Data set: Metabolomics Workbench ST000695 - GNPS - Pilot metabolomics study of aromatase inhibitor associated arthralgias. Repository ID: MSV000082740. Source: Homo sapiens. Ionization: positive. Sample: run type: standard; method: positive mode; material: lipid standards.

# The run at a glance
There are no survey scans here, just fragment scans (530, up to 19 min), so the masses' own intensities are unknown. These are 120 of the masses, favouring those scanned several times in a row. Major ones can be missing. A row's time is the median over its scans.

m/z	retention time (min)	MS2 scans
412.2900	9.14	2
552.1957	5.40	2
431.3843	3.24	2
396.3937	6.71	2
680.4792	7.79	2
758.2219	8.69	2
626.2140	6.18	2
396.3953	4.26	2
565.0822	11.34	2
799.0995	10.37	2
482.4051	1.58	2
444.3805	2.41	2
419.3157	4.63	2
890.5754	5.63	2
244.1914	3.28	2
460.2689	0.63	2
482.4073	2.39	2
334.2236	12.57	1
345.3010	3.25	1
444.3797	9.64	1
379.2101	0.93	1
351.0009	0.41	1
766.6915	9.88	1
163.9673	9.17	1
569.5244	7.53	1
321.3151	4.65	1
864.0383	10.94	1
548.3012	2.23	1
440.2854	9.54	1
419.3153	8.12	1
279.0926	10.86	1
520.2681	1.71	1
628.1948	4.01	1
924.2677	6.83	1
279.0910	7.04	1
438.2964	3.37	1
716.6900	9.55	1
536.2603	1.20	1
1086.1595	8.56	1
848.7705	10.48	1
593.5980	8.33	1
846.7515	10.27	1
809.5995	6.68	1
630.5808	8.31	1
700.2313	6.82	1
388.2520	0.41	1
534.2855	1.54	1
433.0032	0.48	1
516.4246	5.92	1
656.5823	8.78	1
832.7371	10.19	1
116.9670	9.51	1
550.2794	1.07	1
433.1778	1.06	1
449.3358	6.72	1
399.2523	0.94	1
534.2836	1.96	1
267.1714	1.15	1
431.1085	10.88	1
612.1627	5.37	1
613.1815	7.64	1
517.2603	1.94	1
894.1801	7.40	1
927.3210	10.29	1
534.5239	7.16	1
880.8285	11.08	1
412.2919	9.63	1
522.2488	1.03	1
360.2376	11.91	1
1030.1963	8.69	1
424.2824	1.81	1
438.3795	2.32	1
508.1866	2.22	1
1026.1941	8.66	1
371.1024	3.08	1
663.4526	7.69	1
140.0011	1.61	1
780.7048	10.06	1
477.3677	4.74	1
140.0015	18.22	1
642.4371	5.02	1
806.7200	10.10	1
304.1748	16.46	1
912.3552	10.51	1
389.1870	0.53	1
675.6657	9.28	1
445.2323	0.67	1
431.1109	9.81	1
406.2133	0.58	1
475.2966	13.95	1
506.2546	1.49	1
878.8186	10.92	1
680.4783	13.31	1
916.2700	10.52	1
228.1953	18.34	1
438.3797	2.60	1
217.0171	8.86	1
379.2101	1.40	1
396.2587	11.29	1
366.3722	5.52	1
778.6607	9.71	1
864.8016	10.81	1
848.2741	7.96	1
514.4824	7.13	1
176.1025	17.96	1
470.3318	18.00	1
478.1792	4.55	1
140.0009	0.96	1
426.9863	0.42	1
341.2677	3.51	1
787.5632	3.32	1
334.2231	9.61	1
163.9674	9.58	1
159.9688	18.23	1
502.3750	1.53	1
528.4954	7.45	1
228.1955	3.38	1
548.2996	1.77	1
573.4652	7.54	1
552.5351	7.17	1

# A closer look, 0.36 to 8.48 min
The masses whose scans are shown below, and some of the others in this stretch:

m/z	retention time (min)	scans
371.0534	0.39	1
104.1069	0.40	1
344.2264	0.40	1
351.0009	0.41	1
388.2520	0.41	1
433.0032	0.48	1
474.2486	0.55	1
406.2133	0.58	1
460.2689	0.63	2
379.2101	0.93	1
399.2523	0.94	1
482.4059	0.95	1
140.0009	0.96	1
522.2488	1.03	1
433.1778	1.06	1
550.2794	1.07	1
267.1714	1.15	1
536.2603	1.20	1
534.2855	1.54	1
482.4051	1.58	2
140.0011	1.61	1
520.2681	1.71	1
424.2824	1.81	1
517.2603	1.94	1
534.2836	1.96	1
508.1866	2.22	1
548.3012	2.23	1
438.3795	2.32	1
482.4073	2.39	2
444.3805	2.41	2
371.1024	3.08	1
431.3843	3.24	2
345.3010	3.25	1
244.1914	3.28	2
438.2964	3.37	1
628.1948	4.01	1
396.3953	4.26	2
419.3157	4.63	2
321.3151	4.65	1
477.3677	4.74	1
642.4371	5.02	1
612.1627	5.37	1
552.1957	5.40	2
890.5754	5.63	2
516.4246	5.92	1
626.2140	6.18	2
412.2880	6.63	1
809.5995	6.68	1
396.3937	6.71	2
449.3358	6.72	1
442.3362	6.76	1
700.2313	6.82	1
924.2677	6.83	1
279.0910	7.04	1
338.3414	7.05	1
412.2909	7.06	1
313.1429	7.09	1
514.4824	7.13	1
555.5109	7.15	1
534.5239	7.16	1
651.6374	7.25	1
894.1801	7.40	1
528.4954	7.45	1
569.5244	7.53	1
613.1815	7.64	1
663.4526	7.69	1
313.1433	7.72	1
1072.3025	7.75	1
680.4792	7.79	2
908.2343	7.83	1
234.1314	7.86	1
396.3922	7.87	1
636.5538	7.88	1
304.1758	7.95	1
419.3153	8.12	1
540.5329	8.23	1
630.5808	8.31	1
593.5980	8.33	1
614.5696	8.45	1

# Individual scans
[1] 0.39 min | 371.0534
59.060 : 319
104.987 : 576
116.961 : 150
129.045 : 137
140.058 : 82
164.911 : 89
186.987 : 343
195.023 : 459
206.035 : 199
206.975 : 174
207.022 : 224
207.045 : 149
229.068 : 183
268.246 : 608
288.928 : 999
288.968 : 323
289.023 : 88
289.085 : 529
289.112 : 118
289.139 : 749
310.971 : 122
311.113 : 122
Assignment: Neutral losses: C6H8O6 to 195.023. By mass alone: 129.045 C8H5N2+, 59.060 C2H7N2+.

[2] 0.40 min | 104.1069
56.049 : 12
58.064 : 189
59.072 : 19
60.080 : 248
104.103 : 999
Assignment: Neutral losses: C2H6O to 58.064. By mass alone: 58.064 C3H8N+.

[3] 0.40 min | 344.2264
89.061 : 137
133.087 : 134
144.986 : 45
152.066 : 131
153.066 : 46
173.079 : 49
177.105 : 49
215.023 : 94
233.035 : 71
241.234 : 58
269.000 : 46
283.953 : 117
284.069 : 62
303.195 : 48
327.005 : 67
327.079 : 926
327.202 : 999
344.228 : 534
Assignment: Tentative composition C14H34NO8+. The call may need more than this one scan.
Peak assignments: 344.228: C14H34NO8+ (precursor) | 327.202: C14H31O8+ loss of NH3 | 133.087: C6H13O3+ | 89.061: C4H9O2+
Ranked candidates for C14H30O8 [M+NH4]+: heptaethylene glycol, OCCOCCOCCOCCOCCOCCOCCO, p=51% | other, p=49%

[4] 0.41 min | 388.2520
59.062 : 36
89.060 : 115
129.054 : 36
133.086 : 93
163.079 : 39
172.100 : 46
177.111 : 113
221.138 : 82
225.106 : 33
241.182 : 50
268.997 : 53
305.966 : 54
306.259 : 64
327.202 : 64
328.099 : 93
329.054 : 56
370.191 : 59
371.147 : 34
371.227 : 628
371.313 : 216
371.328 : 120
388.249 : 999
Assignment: Neutral losses: NH3 to 371.227. By mass alone: 133.086 C6H13O3+, 89.060 C4H9O2+. Possible markers: 89.060 (polyethylene glycol unit).

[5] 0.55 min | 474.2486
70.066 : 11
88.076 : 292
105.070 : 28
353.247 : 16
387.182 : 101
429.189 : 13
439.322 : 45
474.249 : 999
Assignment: Tentative composition C27H32N5O3+.
Peak assignments: 474.249: C27H32N5O3+ (precursor) | 387.182: C23H23N4O2+ loss of C4H9NO | 105.070: C8H9+ | 88.076: C4H10NO+

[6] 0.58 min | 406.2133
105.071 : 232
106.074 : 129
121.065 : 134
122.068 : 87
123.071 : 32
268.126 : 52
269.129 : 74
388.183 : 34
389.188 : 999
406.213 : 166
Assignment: Formula candidates: C19H33N3NaO3S+ 0.16. Neutral losses: NH3 to 389.188. By mass alone: 105.071 C8H9+.

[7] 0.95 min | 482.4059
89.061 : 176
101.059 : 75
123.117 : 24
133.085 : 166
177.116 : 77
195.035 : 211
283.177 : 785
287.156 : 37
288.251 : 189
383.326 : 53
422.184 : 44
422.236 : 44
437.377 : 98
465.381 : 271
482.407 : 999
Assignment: Neutral losses: NH3 to 465.381. By mass alone: 89.061 C4H9O2+. Possible markers: 89.061 (polyethylene glycol unit).

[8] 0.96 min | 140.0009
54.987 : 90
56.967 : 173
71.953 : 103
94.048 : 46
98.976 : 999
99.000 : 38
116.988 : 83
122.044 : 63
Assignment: Reads as inorganic or metal-containing ion.

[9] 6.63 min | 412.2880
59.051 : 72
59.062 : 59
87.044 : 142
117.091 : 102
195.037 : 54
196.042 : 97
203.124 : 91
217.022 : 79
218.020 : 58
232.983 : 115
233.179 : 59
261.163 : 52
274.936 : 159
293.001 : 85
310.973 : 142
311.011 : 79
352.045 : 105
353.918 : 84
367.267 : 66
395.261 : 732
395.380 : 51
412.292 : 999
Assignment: Formula candidates: C23H42NO3S+ 0.29. Neutral losses: NH3 to 395.261. By mass alone: 87.044 C4H7O2+.

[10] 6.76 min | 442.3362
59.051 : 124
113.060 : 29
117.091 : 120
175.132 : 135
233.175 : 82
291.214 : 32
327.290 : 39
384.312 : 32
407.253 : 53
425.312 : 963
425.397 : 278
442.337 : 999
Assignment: Likely PPG (7), CC(O)COC(C)COC(C)COC(C)COC(C)COC(C)COC(C)CO or a close isomer (C21H44O8, [M+NH4]+). Likely class: Organooxygen compounds.
Peak assignments: 442.337: C21H48NO8+ (precursor) | 425.312: C21H45O8+ loss of NH3 | 327.290: C20H39O3+ | 233.175: C12H25O4+ | 175.132: C9H19O3+ | 117.091: C6H13O2+
Ranked candidates for C21H44O8 [M+NH4]+: PPG (7), CC(O)COC(C)COC(C)COC(C)COC(C)COC(C)COC(C)CO, p=20% | CC(O)COCC(C)OCC(C)OCC(C)OCC(C)OCC(C)OCC(C)O, p=7% | OCCCOCCCOCCCOCCCOCCCOCCCOCCCO, p=6% | other, p=67%

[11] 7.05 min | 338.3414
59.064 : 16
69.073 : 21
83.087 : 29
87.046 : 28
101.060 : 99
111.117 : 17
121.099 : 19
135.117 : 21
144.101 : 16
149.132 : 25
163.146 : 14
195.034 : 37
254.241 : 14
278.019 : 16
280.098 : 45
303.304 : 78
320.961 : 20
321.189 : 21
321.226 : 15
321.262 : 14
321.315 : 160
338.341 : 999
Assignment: Composition C22H44NO+; not identified further.

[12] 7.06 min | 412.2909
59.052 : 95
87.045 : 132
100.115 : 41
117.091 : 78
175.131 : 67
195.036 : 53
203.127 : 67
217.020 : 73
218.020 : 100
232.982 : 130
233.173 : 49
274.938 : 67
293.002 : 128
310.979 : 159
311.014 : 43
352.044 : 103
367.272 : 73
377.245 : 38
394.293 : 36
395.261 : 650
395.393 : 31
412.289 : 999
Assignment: Neutral losses: CH3NO to 367.272. By mass alone: 117.091 C6H13O2+, 87.045 C4H7O2+.

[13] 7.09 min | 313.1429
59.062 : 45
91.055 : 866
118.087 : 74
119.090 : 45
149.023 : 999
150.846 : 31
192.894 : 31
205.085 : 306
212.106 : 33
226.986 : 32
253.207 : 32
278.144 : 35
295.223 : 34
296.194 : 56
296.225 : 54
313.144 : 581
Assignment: Formula candidates: C19H21O4+ 0.88. If right, neutral C19H20O4, [M+H]+. If C19H21O4+: peaks explained: 205.085 C12H13O3+, 149.023 C8H5O3+, 91.055 C7H7+.

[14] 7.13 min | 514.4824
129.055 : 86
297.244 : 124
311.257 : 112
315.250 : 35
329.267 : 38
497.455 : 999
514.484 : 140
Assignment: C31H64NO4+; most likely C31H60O4 as [M+NH4]+. No structure assigned. Likely class: Fatty Acyls.
Peak assignments: 514.484: C31H64NO4+ (precursor) | 497.455: C31H61O4+ loss of NH3 | 129.055: C6H9O3+

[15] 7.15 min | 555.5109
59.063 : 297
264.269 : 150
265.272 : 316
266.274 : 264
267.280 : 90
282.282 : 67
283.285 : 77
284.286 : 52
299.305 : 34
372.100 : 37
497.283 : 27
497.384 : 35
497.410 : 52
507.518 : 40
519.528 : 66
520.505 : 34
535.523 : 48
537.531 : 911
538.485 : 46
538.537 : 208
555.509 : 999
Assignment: Tentative composition C33H67N2O4+. Another ion of the same compound would help confirm this. Much of the strong signal is not assigned to this ion.

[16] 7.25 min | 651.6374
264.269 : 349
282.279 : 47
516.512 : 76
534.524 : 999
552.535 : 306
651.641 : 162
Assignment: Lipid Cer 41:2;O2 (C41H79NO3, [M+NH4]+); chains and positions are not fixed.
Peak assignments: 651.641: C41H83N2O3+ (precursor) | 552.535: C35H70NO3+ loss of C6H13N | 534.524: C35H68NO2+ | 282.279: C18H36NO+ | 264.269: C18H34N+

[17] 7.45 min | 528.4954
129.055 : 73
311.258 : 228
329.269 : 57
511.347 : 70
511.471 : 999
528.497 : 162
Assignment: C32H66NO4+; most likely C32H62O4 as [M+NH4]+. No structure assigned. Likely class: Fatty Acyls.
Peak assignments: 528.497: C32H66NO4+ (precursor) | 511.471: C32H63O4+ loss of NH3 | 329.269: C19H37O4+ | 129.055: C6H9O3+
Ranked candidates for C32H62O4 [M+NH4]+: ditridecyl hexanedioate, CCCCCCCCCCCCCOC(=O)CCCCC(=O)OCCCCCCCCCCCCC, p=11% | bis(11-methyldodecyl) hexanedioate, CC(C)CCCCCCCCCCOC(=O)CCCCC(=O)OCCCCCCCCCCC(C)C, p=7% | other, p=82%

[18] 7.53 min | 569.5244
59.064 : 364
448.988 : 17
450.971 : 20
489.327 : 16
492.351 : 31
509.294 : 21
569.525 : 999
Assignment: Tentative composition C34H69N2O4+. Another ion of the same compound would help confirm this.

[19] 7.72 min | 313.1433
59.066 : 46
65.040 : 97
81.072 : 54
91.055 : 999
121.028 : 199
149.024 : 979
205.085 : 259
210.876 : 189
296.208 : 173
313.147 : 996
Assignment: Formula candidates: C19H21O4+ 0.86. If right, neutral C19H20O4, [M+H]+. If C19H21O4+: fragments: 205.085 C12H13O3+, 149.024 C8H5O3+, 121.028 C7H5O2+, 91.055 C7H7+.

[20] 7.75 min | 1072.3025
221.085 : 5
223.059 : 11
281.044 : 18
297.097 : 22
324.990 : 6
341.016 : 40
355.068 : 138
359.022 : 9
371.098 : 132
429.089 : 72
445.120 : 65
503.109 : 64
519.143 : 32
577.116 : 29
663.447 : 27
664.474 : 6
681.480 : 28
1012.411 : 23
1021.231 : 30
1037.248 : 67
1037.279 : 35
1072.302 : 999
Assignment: Reads as siloxane background ion.

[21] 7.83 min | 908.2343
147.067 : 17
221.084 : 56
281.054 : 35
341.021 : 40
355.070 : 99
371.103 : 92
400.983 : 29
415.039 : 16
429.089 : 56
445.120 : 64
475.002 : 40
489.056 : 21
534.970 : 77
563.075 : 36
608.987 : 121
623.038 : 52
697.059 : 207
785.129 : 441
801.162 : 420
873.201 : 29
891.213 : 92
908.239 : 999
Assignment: Reads as siloxane background ion. This scan alone may not settle the call.

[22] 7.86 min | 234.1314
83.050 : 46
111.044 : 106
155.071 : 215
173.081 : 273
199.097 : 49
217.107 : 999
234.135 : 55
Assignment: Likely Lactone G (AA-DEG), O=C1CCCCC(=O)OCCOCCO1 or a close isomer (C10H16O5, [M+NH4]+).
Peak assignments: 234.135: C10H20NO5+ (precursor) | 217.107: C10H17O5+ loss of NH3 | 199.097: C10H15O4+ loss of H2O + NH3 | 173.081: C8H13O4+ loss of C2H7NO | 155.071: C8H11O3+ | 111.044: C6H7O2+ | 83.050: C5H7O+
Ranked candidates for C10H16O5 [M+NH4]+: Lactone G (AA-DEG), O=C1CCCCC(=O)OCCOCCO1, p=43% | other, p=57%

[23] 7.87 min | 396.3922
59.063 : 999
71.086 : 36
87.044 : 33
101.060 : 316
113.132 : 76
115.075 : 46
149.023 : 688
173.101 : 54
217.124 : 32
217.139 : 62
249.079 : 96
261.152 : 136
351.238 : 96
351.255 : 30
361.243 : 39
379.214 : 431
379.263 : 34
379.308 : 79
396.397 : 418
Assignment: By mass alone: 113.132 C8H17+, 101.060 C5H9O2+.

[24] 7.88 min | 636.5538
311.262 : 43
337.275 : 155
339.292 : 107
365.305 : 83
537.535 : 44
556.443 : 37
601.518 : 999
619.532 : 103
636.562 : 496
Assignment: C39H74NO5+; most likely C39H70O5 as [M+NH4]+. No structure assigned. Likely class: Glycerolipids.
Peak assignments: 636.562: C39H74NO5+ (precursor) | 619.532: C39H71O5+ loss of NH3 | 601.518: C39H69O4+ loss of H2O + NH3 | 365.305: C23H41O3+ | 337.275: C21H37O3+

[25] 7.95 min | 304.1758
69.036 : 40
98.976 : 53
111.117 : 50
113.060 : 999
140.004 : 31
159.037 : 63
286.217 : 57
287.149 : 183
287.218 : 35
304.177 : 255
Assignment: Formula candidates: C14H26NO6+ 0.55. If C14H26NO6+: fragment formulas: 287.149 C14H23O6+, 113.060 C6H9O2+, 111.117 C8H15+. Neutral losses: NH3 to 287.149.

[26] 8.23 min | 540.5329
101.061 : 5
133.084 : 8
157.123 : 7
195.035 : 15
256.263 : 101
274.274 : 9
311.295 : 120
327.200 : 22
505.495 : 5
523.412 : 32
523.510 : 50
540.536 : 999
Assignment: Composition C34H70NO3+; not identified further.
Peak assignments: 540.536: C34H70NO3+ (precursor) | 523.510: C34H67O3+ loss of NH3 | 505.495: C34H65O2+ loss of H2O + NH3 | 311.295: C20H39O2+ | 274.274: C16H36NO2+ | 256.263: C16H34NO+ | 157.123: C9H17O2+ | 101.061: C5H9O2+

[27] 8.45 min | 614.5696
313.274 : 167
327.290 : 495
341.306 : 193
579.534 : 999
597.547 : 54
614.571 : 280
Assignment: Fragments are those of a diacylglycerol. Mass fits DG 34:0, C37H72O5, as [M+NH4]+. Sum composition; the individual chains are not resolved.
Peak assignments: 614.571: C37H76NO5+ (precursor) | 597.547: C37H73O5+ loss of NH3 | 579.534: C37H71O4+ loss of H2O + NH3 | 341.306: C21H41O3+ | 327.290: C20H39O3+ | 313.274: C19H37O3+

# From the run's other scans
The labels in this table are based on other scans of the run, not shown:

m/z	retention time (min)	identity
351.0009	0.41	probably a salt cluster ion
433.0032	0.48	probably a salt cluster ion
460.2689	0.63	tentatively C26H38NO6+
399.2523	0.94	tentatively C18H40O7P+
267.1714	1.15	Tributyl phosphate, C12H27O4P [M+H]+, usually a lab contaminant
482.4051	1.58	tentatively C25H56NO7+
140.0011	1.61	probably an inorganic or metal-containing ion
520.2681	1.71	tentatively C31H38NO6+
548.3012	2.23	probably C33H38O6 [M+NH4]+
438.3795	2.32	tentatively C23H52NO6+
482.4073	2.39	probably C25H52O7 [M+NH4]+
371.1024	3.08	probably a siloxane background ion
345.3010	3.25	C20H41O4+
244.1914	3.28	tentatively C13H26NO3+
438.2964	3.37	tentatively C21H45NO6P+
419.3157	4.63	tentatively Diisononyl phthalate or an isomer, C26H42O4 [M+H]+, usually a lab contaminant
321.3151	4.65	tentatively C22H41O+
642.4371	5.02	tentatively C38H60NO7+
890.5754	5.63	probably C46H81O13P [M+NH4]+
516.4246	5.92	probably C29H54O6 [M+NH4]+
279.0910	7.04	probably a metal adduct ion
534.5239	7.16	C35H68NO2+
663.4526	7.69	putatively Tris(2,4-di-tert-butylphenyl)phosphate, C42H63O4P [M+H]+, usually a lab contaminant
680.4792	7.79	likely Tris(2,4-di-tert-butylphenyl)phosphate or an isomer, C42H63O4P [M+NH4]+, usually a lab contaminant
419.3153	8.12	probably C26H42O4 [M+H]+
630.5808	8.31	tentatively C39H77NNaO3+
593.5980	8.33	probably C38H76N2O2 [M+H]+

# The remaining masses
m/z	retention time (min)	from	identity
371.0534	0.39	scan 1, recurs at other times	not assigned (perhaps background, or a peak's tail)
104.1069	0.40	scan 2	not assigned
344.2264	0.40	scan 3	tentatively C14H34NO8+
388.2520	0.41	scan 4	not assigned
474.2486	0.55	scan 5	tentatively C27H32N5O3+
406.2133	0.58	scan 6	not assigned
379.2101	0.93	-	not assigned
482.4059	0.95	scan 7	not assigned
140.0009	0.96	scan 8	probably an inorganic or metal-containing ion
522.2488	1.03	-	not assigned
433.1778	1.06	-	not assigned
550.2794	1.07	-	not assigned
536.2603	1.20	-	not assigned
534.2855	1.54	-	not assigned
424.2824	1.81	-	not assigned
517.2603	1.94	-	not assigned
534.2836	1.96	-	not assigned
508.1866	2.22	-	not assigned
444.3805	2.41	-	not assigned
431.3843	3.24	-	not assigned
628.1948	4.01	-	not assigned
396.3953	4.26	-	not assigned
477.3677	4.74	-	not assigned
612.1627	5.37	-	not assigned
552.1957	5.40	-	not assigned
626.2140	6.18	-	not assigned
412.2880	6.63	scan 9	not assigned
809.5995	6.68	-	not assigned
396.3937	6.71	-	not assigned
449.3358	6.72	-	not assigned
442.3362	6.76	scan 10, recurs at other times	likely PPG (7) or an isomer, C21H44O8 [M+NH4]+, usually a lab contaminant (perhaps background, or a peak's tail)
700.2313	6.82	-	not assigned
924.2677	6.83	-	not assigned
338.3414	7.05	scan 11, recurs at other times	probably C22H44NO+ (perhaps background, or a peak's tail)
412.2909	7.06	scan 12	not assigned
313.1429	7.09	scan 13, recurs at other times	not assigned (perhaps background, or a peak's tail)
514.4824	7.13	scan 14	probably C31H60O4 [M+NH4]+
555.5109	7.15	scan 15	tentatively C33H67N2O4+ (the spectrum may be mixed)
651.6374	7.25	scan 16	Cer 41:2;O2, C41H79NO3 [M+NH4]+
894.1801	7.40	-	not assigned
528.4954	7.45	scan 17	probably C32H62O4 [M+NH4]+
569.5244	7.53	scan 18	tentatively C34H69N2O4+
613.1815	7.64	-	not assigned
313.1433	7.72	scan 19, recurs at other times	not assigned (perhaps background, or a peak's tail)
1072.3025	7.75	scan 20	probably a siloxane background ion
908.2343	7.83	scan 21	probably a siloxane background ion
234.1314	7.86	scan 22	likely Lactone G (AA-DEG) or an isomer, C10H16O5 [M+NH4]+, usually a lab contaminant
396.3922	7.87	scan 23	not assigned
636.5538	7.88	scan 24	probably C39H70O5 [M+NH4]+
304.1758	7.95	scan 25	not assigned
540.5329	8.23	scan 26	C34H70NO3+
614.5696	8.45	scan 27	DG 34:0, C37H72O5 [M+NH4]+